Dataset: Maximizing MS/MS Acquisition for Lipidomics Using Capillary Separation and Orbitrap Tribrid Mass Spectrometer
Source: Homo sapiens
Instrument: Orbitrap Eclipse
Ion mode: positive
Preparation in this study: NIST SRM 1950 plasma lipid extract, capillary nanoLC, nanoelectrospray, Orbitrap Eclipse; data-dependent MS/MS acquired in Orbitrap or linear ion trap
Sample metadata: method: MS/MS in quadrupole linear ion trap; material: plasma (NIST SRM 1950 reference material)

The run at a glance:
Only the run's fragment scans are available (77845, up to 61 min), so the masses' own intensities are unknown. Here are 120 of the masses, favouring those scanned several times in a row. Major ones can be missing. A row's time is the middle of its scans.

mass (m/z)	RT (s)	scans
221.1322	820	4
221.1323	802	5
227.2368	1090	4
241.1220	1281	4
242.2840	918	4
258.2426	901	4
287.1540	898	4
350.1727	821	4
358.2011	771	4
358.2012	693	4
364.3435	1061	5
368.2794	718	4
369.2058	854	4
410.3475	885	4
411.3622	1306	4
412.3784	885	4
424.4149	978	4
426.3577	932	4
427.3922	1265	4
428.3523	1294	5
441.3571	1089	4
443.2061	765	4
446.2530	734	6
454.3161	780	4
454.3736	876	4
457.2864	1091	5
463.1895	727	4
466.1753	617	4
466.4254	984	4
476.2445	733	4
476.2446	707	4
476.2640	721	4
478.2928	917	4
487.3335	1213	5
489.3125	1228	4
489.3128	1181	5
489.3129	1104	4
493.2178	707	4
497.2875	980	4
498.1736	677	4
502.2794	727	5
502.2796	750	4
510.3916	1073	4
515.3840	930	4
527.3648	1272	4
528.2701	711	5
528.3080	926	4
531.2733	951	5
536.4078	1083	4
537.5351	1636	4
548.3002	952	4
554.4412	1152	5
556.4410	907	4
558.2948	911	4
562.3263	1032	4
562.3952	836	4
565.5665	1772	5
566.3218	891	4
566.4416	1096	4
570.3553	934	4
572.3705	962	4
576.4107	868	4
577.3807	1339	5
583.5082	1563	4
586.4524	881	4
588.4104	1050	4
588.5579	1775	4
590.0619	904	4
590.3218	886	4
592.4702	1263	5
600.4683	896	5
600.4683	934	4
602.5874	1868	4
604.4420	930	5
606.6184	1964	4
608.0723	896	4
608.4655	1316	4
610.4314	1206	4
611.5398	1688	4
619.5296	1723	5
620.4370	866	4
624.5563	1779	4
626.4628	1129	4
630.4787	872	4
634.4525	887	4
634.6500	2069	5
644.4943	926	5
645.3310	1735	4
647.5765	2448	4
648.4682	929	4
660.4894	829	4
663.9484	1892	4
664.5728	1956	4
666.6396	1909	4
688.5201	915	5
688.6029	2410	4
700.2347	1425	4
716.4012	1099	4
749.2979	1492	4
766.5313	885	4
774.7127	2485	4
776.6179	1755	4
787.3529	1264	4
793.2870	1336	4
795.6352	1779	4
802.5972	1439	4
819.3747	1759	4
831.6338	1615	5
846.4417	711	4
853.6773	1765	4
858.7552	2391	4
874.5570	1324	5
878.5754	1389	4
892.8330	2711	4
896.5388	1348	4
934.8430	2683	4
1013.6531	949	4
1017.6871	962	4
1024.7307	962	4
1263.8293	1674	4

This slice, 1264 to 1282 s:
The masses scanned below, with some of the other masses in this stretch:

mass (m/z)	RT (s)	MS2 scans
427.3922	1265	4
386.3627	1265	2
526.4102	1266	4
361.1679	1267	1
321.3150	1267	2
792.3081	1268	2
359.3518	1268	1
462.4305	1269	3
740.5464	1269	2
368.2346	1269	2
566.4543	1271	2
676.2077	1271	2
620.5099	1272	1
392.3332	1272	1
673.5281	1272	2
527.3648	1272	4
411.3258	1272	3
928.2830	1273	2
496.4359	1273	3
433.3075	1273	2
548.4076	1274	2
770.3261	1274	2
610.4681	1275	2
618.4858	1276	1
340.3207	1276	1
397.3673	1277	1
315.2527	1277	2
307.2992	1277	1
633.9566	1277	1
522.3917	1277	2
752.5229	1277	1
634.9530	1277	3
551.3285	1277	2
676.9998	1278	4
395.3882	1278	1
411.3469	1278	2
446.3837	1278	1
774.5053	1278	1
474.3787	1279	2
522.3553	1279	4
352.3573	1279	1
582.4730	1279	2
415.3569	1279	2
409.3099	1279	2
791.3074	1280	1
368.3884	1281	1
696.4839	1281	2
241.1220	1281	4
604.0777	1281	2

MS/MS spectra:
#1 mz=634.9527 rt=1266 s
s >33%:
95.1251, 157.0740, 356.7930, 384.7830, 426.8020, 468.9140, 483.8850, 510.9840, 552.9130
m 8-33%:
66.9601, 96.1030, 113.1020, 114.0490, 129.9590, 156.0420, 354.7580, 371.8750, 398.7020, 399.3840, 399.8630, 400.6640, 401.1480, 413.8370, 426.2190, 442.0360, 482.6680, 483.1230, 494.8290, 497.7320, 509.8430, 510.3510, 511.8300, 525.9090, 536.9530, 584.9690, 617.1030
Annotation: Likely inorganic or metal-containing ion.

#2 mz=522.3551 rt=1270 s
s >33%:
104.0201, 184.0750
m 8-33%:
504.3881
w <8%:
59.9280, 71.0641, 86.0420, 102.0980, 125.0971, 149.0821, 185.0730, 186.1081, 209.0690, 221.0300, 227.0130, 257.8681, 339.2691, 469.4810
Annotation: Tentative composition C26H53NO7P+. Likely class: Glycerophospholipids.
Assigned peaks:
  184.0750: C12H10NO+

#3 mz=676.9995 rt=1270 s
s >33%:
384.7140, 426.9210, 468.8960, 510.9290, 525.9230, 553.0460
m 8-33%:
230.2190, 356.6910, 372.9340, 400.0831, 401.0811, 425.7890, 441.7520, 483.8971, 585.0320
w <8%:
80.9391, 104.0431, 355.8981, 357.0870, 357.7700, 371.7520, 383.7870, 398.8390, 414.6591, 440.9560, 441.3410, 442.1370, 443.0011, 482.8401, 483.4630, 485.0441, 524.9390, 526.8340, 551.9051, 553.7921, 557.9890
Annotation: Likely inorganic or metal-containing ion.

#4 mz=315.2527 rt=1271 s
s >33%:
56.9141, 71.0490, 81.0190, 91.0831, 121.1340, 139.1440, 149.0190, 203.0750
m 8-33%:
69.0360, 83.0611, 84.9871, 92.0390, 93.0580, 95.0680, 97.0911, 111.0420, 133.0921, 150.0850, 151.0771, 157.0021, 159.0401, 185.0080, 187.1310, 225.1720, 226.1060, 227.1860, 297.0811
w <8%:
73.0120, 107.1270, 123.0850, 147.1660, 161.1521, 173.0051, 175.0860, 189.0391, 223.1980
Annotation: Tentative composition C18H35O4+. A better scan would help confirm this. Much of the strong signal is not assigned to this ion.

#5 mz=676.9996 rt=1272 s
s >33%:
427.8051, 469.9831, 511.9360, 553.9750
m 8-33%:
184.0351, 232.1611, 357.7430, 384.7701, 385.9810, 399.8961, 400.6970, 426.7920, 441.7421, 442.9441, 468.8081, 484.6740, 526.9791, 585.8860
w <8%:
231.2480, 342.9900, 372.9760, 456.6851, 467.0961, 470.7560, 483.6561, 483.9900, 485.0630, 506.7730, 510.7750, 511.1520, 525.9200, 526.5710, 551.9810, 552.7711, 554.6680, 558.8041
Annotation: Likely inorganic or metal-containing ion.

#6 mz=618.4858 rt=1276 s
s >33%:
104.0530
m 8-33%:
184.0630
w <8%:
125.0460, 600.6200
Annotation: Tentative composition C34H69NO6P+. A better scan would help confirm this. Much of the strong signal is not assigned to this ion.

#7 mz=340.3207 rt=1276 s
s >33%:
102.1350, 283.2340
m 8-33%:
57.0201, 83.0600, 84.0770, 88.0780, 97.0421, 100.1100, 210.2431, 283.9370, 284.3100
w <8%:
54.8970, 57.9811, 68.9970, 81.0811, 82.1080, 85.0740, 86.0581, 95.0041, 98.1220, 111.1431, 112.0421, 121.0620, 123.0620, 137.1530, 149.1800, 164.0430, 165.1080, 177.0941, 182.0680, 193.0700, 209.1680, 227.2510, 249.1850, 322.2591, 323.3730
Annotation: Tentative composition C21H42NO2+.

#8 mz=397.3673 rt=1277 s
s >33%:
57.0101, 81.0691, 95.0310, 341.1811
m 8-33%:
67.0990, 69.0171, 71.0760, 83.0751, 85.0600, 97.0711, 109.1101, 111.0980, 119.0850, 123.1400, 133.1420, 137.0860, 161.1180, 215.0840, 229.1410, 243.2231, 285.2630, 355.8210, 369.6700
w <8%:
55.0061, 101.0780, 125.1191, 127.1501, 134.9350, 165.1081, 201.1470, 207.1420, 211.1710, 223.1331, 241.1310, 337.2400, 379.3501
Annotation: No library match. No formula scored well.

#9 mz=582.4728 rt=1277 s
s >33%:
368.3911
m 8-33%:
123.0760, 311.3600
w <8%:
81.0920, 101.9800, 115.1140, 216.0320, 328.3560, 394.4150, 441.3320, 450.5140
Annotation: The ion is C34H64NO6+. A better scan would help confirm this.

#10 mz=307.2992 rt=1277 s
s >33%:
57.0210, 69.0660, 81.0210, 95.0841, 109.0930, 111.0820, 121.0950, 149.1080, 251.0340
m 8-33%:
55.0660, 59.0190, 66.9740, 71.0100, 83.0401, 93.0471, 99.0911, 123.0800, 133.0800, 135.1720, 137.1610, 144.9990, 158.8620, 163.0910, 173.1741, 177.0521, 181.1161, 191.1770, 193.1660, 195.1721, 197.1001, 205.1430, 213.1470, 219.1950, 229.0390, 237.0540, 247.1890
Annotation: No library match. No formula scored well.

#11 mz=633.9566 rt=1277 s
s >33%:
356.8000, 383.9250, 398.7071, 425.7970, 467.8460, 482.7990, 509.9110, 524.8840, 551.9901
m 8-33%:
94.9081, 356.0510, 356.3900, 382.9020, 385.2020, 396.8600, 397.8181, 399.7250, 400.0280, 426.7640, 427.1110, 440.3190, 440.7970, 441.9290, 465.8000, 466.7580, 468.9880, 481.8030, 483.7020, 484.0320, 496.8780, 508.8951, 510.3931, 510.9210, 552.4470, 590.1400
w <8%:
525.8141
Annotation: Likely inorganic or metal-containing ion.

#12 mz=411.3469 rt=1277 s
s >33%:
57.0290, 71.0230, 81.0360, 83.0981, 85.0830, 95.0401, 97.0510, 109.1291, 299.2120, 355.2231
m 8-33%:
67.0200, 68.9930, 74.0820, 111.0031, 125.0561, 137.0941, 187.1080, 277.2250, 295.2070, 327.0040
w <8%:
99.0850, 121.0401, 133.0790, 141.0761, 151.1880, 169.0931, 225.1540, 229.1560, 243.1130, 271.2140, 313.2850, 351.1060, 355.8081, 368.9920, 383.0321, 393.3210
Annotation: The ion is C25H47O4+. A better scan would help confirm this. Much of the strong signal is not assigned to this ion.

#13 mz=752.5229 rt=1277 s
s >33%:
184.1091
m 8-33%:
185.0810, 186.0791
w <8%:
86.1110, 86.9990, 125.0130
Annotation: Probably PC 34:5, C42H74NO8P, as [M+H]+.
Assigned peaks:
  184.1091: C6H19NO3P+
  185.0810: C9H13O4+

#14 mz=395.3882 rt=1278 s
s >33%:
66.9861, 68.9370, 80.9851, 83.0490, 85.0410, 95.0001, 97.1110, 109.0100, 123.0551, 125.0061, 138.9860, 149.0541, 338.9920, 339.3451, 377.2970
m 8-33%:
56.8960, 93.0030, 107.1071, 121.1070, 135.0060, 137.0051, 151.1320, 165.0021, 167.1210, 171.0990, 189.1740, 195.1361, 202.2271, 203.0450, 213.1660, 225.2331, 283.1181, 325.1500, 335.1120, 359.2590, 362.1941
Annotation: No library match. No formula scored well.

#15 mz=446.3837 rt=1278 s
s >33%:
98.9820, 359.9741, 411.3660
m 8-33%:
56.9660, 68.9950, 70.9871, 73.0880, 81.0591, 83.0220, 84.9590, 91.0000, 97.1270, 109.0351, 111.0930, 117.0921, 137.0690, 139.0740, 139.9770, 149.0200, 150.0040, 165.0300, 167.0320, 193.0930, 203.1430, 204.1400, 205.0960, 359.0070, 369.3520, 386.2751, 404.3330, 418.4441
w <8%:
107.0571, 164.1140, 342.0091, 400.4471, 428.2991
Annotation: The ion is C25H52NO5+. A better scan would help confirm this. Much of the strong signal is not assigned to this ion.

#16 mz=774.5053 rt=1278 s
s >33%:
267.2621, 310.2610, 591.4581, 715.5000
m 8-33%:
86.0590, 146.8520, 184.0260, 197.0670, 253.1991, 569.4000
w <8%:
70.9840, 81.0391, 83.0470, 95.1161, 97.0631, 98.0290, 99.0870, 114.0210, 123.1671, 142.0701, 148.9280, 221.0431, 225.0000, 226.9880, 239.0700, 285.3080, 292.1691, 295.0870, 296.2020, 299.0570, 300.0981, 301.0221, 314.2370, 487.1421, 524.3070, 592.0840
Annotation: Comes out with scan 13, and together they fit one molecule, C42H74NO8P, as [M+H]+ there and [M+Na]+ here. The ion is then C42H74NNaO8P+.

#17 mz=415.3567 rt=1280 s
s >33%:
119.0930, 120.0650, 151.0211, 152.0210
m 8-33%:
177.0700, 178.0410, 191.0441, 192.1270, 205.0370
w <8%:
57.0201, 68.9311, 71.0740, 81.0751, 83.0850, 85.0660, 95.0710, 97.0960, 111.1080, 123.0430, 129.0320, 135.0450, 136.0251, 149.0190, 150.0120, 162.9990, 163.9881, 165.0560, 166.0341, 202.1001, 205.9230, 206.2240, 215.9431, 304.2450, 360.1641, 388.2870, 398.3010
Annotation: The ion is C28H47O2+. A better scan would help confirm this. Much of the strong signal is not assigned to this ion.

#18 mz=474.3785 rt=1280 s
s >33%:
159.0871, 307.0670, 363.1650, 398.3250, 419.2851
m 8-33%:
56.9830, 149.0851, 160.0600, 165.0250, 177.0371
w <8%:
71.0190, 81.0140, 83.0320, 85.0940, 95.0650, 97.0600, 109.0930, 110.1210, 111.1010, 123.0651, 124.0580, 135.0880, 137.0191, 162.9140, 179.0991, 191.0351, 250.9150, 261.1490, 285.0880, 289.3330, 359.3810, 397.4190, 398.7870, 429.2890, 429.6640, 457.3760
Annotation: Tentative composition C26H52NO6+. Much of the strong signal is not assigned to this ion.

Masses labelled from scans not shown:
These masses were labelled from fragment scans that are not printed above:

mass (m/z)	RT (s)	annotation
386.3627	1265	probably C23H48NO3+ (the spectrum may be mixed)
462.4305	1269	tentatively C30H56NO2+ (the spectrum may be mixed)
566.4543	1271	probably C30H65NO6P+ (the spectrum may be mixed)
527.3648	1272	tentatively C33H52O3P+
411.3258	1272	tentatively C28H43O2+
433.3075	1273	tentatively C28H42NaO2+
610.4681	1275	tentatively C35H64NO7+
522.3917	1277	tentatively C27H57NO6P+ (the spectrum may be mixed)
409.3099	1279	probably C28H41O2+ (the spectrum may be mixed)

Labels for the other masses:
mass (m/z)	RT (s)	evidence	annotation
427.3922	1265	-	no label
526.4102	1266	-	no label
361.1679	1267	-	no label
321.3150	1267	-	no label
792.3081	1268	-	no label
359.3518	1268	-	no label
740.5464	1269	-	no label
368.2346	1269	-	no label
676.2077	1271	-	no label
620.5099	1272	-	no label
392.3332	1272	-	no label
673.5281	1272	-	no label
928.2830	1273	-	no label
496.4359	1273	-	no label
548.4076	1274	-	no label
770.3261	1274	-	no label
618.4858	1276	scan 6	tentatively C34H69NO6P+ (the spectrum may be mixed)
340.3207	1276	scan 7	tentatively C21H42NO2+
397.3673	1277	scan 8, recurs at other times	no label (perhaps background, or a peak's tail)
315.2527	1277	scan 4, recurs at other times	tentatively C18H35O4+ (the spectrum may be mixed) (perhaps background, or a peak's tail)
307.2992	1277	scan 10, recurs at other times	no label (perhaps background, or a peak's tail)
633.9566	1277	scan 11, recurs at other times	probably an inorganic or metal-containing ion (perhaps background, or a peak's tail)
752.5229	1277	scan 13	likely PC 34:5, C42H74NO8P [M+H]+
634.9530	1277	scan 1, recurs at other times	probably an inorganic or metal-containing ion (perhaps background, or a peak's tail)
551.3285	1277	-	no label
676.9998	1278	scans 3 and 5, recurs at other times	probably an inorganic or metal-containing ion (perhaps background, or a peak's tail)
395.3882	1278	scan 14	no label
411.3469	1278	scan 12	probably C25H47O4+ (the spectrum may be mixed)
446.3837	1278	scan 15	probably C25H52NO5+ (the spectrum may be mixed)
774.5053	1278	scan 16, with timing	probably [M+Na]+ of the molecule that gives 752.5229 (likely PC 34:5)
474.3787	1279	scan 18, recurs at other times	tentatively C26H52NO6+ (the spectrum may be mixed) (perhaps background, or a peak's tail)
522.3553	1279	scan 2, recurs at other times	tentatively C26H53NO7P+ (perhaps background, or a peak's tail)
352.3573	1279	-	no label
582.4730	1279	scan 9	probably C34H64NO6+
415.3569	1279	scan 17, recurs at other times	probably C28H47O2+ (the spectrum may be mixed) (perhaps background, or a peak's tail)
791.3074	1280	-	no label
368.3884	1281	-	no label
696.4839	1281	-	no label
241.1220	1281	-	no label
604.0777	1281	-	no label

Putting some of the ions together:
- At 1277 s, 2 masses probably come from one molecule, likely PC 34:5 (C42H74NO8P): 752.5229 [M+H]+ and 774.5053 [M+Na]+.